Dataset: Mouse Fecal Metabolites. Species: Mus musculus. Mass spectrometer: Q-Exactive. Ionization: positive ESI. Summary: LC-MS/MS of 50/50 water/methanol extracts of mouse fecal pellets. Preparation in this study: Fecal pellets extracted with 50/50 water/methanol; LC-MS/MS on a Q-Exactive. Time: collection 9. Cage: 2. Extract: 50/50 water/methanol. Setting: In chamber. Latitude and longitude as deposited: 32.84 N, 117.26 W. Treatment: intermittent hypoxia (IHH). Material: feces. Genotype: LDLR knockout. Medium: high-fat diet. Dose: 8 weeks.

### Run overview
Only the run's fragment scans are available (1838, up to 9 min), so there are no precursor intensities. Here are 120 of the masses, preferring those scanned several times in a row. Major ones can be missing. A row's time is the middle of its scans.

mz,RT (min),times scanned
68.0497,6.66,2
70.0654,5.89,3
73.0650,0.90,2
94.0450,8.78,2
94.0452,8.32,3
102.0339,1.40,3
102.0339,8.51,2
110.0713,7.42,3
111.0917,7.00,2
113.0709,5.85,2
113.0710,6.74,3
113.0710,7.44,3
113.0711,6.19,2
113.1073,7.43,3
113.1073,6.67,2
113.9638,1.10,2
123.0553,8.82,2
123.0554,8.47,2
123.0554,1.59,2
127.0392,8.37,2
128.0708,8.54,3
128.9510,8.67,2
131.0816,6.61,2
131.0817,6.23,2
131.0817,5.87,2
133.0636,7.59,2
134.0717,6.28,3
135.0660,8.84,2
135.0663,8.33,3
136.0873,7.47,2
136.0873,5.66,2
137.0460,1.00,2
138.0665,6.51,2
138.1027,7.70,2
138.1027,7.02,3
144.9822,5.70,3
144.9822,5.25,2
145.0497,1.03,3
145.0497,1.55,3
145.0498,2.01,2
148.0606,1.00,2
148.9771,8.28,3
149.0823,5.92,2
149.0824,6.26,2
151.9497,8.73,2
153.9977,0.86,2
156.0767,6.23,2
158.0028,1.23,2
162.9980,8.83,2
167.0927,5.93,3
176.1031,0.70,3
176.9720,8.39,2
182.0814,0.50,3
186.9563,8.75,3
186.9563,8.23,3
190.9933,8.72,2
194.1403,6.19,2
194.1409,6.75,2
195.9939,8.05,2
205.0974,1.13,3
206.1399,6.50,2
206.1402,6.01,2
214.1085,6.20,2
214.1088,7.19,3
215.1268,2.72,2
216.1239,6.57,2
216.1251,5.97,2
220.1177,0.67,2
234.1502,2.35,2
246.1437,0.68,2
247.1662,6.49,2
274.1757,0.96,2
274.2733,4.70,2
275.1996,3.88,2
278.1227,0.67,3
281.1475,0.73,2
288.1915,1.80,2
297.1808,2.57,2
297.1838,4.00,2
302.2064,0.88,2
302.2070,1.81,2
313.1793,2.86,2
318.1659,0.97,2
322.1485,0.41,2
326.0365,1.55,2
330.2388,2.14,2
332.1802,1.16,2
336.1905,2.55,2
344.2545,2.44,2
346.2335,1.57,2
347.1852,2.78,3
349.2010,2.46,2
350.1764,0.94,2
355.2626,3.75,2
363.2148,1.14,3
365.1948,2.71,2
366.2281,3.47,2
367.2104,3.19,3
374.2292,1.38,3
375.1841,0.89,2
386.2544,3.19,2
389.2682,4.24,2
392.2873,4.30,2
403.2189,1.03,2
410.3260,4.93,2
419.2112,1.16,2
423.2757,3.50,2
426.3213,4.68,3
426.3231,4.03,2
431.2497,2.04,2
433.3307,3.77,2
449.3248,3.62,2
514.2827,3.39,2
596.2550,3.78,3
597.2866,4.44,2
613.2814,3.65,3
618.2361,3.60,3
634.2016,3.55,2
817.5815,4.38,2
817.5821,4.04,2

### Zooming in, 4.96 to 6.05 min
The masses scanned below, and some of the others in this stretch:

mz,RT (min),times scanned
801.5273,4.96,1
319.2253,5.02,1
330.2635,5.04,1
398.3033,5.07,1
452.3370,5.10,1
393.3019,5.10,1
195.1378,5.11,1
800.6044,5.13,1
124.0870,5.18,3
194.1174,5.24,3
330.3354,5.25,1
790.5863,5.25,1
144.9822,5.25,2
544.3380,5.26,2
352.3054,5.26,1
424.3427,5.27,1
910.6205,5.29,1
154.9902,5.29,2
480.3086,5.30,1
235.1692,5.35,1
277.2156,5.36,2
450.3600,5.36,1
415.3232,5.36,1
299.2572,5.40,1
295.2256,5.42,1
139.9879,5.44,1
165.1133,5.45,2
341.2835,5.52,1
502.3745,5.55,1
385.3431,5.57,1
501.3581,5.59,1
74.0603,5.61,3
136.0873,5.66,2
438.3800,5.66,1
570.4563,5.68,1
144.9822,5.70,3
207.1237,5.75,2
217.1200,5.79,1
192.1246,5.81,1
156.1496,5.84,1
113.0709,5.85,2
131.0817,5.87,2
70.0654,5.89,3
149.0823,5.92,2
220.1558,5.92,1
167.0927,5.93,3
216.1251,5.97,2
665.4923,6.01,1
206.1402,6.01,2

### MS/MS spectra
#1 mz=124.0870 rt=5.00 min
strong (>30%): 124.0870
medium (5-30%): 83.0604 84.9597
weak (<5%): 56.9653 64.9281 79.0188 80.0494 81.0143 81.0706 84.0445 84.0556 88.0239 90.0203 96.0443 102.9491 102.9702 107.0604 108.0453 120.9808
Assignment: Composition C6H10N3+; not identified further. This scan alone may not settle the call.

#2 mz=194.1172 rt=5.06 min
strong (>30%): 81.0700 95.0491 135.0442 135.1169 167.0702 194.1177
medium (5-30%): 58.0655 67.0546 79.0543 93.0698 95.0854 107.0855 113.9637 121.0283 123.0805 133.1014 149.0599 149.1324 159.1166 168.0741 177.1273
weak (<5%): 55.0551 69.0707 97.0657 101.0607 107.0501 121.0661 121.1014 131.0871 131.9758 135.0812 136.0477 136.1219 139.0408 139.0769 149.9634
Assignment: Composition C11H16NO2+; not identified further. Estimated probability 0.94.
Peak formulas, by exact mass:
  m/z 194.1177 precursor
  m/z 149.0599 C9H9O2+
  m/z 135.1169 C10H15+
  m/z 135.0442 C8H7O2+
  m/z 133.1014 C10H13+
  m/z 123.0805 C8H11O+
  m/z 121.1014 C9H13+
  m/z 121.0283 C7H5O2+
  m/z 107.0855 C8H11+
  m/z 95.0854 C7H11+
  m/z 95.0491 C6H7O+
  m/z 93.0698 C7H9+
  m/z 81.0700 C6H9+
  m/z 79.0543 C6H7+
  m/z 67.0546 C5H7+
  m/z 58.0655 C3H8N+

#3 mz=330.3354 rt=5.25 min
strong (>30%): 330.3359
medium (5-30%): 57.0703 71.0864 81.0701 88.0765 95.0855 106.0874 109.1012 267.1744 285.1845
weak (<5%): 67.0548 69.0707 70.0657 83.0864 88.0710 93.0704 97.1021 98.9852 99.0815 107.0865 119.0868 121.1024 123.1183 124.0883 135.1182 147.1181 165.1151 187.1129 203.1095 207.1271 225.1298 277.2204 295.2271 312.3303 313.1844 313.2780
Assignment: Best ion formula, uncertain: C20H44NO2+. This ion alone may not settle the call.

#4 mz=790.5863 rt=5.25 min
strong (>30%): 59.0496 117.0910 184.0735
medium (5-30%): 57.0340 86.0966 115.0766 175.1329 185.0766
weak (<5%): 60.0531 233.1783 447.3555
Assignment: Small ions: 86.0966 C5H12N+, 59.0496 C3H7O+, 57.0340 C3H5O+.

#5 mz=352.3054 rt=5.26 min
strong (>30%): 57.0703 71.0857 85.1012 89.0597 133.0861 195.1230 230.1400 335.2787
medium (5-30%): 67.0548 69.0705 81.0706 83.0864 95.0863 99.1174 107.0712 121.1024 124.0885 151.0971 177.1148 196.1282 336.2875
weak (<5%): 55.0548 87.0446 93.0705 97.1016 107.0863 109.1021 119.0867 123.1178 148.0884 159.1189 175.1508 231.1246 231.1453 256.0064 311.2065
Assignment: Tentatively 2-[2-[2-(2-decoxyethoxy)ethoxy]ethoxy]ethanol, CCCCCCCCCCOCCOCCOCCOCCO or a related isomer (C18H38O5, [M+NH4]+). Estimated probability 0.58. Class: Organooxygen compounds.
Peak formulas, by exact mass:
  m/z 335.2787 C18H39O5+
  m/z 195.1230 C8H19O5+
  m/z 151.0971 C6H15O4+
  m/z 109.1021 C8H13+
  m/z 107.0712 C4H11O3+
  m/z 99.1174 C7H15+
  m/z 95.0863 C7H11+
  m/z 93.0705 C7H9+
  m/z 85.1012 C6H13+
  m/z 83.0864 C6H11+
  m/z 81.0706 C6H9+
  m/z 71.0857 C5H11+
  m/z 69.0705 C5H9+
  m/z 67.0548 C5H7+
  m/z 57.0703 C4H9+

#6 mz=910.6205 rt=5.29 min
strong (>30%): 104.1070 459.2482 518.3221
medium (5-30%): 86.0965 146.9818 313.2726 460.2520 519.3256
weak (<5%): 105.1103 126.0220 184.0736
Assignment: Small ions: 104.1070 C5H14NO+, 86.0965 C5H12N+. Possible markers: 104.1070 (choline).

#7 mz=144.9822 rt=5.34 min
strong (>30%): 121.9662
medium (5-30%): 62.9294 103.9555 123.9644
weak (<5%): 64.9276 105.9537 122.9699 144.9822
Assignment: Reads as inorganic or metal-containing ion. Estimated probability 0.80.

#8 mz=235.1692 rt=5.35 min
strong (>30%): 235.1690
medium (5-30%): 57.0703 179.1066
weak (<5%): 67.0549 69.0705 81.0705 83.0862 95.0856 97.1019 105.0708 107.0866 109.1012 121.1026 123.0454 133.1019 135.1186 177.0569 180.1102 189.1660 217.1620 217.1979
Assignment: [M+H]+ of C15H22O2, probably 3,5-Ditert-butyl-4-hydroxybenzaldehyde, CC(C)(C)c1cc(C=O)cc(C(C)(C)C)c1O. Estimated probability 0.85.
Peak formulas, by exact mass:
  m/z 235.1690 precursor
  m/z 179.1066 C11H15O2+ from *c1cc(C=O)cc(C(C)(C)C)c1O
  m/z 109.1012 C8H13+
  m/z 95.0856 C7H11+
  m/z 81.0705 C6H9+
  m/z 69.0705 C5H9+
  m/z 57.0703 C4H9+ from *C(C)(C)C
Possible structures for C15H22O2 [M+H]+ (probability):
  3,5-Ditert-butyl-4-hydroxybenzaldehyde, CC(C)(C)c1cc(C=O)cc(C(C)(C)C)c1O: 85%
  3,5-Di-tert-butylsalicylaldehyde, CC(C)(C)c1cc(C=O)c(O)c(C(C)(C)C)c1: 6%
  not listed: 9%

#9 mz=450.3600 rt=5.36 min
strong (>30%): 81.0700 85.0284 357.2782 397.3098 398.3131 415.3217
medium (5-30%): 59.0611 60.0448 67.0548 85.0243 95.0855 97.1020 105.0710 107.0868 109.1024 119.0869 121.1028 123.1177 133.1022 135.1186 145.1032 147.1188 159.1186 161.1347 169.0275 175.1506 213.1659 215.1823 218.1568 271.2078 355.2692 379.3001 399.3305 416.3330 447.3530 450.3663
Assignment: Best ion formula, uncertain: C27H48NO4+. This scan alone may not settle the call. Estimated probability 0.60.
Peak formulas, by exact mass:
  m/z 415.3217 C27H43O3+
  m/z 397.3098 C27H41O2+
  m/z 379.3001 C27H39O+
  m/z 357.2782 C24H37O2+
  m/z 123.1177 C9H15+
  m/z 97.1020 C7H13+
  m/z 95.0855 C7H11+
  m/z 85.0284 C4H5O2+
  m/z 81.0700 C6H9+
  m/z 67.0548 C5H7+

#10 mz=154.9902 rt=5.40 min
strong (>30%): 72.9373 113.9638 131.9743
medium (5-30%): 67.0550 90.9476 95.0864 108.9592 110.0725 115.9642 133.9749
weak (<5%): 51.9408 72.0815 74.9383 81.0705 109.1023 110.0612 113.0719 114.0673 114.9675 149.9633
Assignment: Reads as inorganic or metal-containing ion. Estimated probability 0.80.

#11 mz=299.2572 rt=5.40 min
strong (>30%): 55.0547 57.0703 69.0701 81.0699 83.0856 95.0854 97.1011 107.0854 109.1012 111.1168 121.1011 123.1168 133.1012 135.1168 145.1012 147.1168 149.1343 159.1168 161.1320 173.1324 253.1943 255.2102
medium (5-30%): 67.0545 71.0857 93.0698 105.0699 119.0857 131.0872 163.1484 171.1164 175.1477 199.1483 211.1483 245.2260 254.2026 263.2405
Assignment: Composition C18H35O3+; not identified further. Estimated probability 1.00.
Peak formulas, by exact mass:
  m/z 245.2260 C18H29+
  m/z 163.1484 C12H19+
  m/z 161.1320 C12H17+
  m/z 159.1168 C12H15+
  m/z 147.1168 C11H15+
  m/z 145.1012 C11H13+
  m/z 135.1168 C10H15+
  m/z 133.1012 C10H13+
  m/z 123.1168 C9H15+
  m/z 121.1011 C9H13+
  m/z 119.0857 C9H11+
  m/z 111.1168 C8H15+
  m/z 109.1012 C8H13+
  m/z 107.0854 C8H11+
  m/z 105.0699 C8H9+
  m/z 97.1011 C7H13+
  m/z 95.0854 C7H11+
  m/z 93.0698 C7H9+
  m/z 83.0856 C6H11+
  m/z 81.0699 C6H9+
  m/z 71.0857 C5H11+
  m/z 69.0701 C5H9+
  m/z 67.0545 C5H7+
  m/z 57.0703 C4H9+
  m/z 55.0547 C4H7+

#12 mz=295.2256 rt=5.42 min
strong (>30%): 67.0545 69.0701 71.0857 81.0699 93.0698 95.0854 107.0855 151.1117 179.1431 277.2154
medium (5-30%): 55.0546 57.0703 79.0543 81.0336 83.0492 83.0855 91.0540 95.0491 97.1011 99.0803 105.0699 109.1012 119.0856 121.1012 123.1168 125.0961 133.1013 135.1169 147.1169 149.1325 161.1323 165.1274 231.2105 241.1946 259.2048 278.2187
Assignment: Likely formula C18H30O3 ([M+H]+, ion C18H31O3+). Estimated probability 0.99. Class: Fatty Acyls.
Peak formulas, by exact mass:
  m/z 277.2154 C18H29O2+
  m/z 259.2048 C18H27O+
  m/z 241.1946 C18H25+
  m/z 231.2105 C17H27+
  m/z 179.1431 C12H19O+
  m/z 165.1274 C11H17O+
  m/z 161.1323 C12H17+
  m/z 151.1117 C10H15O+
  m/z 149.1325 C11H17+
  m/z 147.1169 C11H15+
  m/z 135.1169 C10H15+
  m/z 133.1013 C10H13+
  m/z 125.0961 C8H13O+
  m/z 123.1168 C9H15+
  m/z 121.1012 C9H13+
  m/z 119.0856 C9H11+
  m/z 109.1012 C8H13+
  m/z 107.0855 C8H11+
  m/z 105.0699 C8H9+
  m/z 99.0803 C6H11O+
  m/z 97.1011 C7H13+
  m/z 95.0854 C7H11+
  m/z 95.0491 C6H7O+
  m/z 93.0698 C7H9+
  m/z 91.0540 C7H7+
  m/z 83.0855 C6H11+
  m/z 83.0492 C5H7O+
  m/z 81.0699 C6H9+
  m/z 81.0336 C5H5O+
  m/z 79.0543 C6H7+
  m/z 71.0857 C5H11+
  m/z 69.0701 C5H9+
  m/z 67.0545 C5H7+
  m/z 57.0703 C4H9+
  m/z 55.0546 C4H7+

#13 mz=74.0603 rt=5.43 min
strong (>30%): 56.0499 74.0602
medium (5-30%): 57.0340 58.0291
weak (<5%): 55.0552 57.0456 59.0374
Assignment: Likely formula C3H7NO ([M+H]+, ion C3H8NO+). Estimated probability 0.96.
Peak formulas, by exact mass:
  m/z 74.0602 precursor
  m/z 58.0291 C2H4NO+
  m/z 57.0340 C3H5O+
  m/z 56.0499 C3H6N+
Possible structures for C3H7NO [M+H]+ (probability):
  Aminoacetone, CC(=O)CN: 42%
  Acetone oxime, CC(C)=NO: 6%
  N-Methylacetamide, CNC(C)=O: 3%
  3-Aminopropanal, NCCC=O: 3%
  not listed: 46%

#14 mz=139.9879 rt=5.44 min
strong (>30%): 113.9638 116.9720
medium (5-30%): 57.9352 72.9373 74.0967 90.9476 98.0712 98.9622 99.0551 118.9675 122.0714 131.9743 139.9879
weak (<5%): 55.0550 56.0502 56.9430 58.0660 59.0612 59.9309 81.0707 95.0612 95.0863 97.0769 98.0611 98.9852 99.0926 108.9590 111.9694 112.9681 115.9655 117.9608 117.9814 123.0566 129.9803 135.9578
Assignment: Reads as inorganic or metal-containing ion. This scan alone may not settle the call. Estimated probability 0.71.

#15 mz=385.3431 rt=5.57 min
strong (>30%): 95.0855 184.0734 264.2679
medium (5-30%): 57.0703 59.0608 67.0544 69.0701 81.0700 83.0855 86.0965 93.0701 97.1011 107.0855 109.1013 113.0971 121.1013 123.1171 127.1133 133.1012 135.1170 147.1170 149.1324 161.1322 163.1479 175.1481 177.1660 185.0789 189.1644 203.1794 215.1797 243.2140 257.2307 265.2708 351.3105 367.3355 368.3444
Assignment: Small ions: 163.1479 C12H19+, 161.1322 C12H17+, 149.1324 C11H17+, 147.1170 C11H15+, 135.1170 C10H15+, 133.1012 C10H13+, 123.1171 C9H15+, 121.1013 C9H13+, 109.1013 C8H13+, 107.0855 C8H11+, 97.1011 C7H13+, 95.0855 C7H11+, 93.0701 C7H9+, 86.0965 C5H12N+, 83.0855 C6H11+, 81.0700 C6H9+, 69.0701 C5H9+, 67.0544 C5H7+, 59.0608 C2H7N2+, 57.0703 C4H9+.

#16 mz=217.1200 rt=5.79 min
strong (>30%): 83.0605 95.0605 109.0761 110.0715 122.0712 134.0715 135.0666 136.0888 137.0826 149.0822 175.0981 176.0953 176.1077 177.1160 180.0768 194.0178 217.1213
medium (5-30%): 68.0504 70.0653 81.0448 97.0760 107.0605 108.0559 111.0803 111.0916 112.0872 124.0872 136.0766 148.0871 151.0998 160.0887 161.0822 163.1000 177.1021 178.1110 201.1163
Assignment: Small ions: 122.0712 C6H8N3+, 111.0916 C6H11N2+, 109.0761 C6H9N2+, 97.0760 C5H9N2+, 95.0605 C5H7N2+, 83.0605 C4H7N2+, 81.0448 C4H5N2+, 70.0653 C4H8N+, 68.0504 C4H6N+. Possible markers: 70.0653 (proline immonium).

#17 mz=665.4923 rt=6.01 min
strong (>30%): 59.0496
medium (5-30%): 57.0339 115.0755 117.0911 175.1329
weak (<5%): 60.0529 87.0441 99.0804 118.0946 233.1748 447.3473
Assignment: Small ions: 117.0911 C6H13O2+, 115.0755 C6H11O2+, 59.0496 C3H7O+, 57.0339 C3H5O+. Candidate ion formulas, none certain: C39H70O6P+ 0.10.

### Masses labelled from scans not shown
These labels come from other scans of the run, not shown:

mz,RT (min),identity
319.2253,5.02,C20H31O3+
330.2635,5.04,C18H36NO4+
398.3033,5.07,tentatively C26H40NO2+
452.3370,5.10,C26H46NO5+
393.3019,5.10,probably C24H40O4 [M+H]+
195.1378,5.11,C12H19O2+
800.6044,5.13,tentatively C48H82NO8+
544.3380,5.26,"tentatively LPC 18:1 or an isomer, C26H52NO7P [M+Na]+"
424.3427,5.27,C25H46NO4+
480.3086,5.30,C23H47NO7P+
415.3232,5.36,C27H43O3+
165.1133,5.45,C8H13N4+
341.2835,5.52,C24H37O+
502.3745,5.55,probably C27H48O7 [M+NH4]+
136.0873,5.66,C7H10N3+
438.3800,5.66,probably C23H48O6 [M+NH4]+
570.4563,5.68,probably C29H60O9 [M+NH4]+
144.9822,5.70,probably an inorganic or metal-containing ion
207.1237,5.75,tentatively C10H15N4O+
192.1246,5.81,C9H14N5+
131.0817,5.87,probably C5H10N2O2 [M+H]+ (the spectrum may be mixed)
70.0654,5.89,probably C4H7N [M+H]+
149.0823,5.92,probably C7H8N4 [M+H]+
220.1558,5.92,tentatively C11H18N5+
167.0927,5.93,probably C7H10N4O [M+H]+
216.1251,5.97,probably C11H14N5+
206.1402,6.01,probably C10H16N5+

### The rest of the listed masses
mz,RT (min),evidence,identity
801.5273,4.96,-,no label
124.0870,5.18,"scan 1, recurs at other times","probably C6H10N3+ (perhaps background, or a peak's tail)"
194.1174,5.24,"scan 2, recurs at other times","C11H16NO2+ (perhaps background, or a peak's tail)"
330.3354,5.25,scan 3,tentatively C20H44NO2+
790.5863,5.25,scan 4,no label
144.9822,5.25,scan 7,probably an inorganic or metal-containing ion
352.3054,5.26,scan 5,"tentatively 2-[2-[2-(2-decoxyethoxy)ethoxy]ethoxy]ethanol or an isomer, C18H38O5 [M+NH4]+, usually a lab contaminant"
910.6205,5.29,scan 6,no label
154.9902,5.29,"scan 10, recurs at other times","probably an inorganic or metal-containing ion (perhaps background, or a peak's tail)"
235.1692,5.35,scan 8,"likely 3,5-Ditert-butyl-4-hydroxybenzaldehyde, C15H22O2 [M+H]+, usually a lab contaminant"
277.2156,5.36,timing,probably [M+H-H2O]+ of the molecule that gives 295.2256 (C18H30O3)
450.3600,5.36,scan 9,tentatively C27H48NO4+
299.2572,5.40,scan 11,C18H35O3+
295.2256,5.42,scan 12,probably C18H30O3 [M+H]+
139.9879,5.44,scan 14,probably an inorganic or metal-containing ion
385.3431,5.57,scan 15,no label
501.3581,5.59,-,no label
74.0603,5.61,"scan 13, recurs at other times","probably C3H7NO [M+H]+ (perhaps background, or a peak's tail)"
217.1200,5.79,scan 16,no label
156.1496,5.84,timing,probably [2M+NH4]+ of the molecule that gives 70.0654 (C4H7N)
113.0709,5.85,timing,probably [M+H-H2O]+ of the molecule that gives 131.0817 (C5H10N2O2)
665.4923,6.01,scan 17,no label

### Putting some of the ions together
- At 5.42 min, 2 masses probably come from one molecule, C18H30O3: 295.2256 [M+H]+ and 277.2156 [M+H-H2O]+.
- At 5.87 min, 2 masses probably come from one molecule, C5H10N2O2: 131.0817 [M+H]+ and 113.0709 [M+H-H2O]+.
- At 5.89 min, 2 masses probably come from one molecule, C4H7N: 70.0654 [M+H]+ and 156.1496 [2M+NH4]+.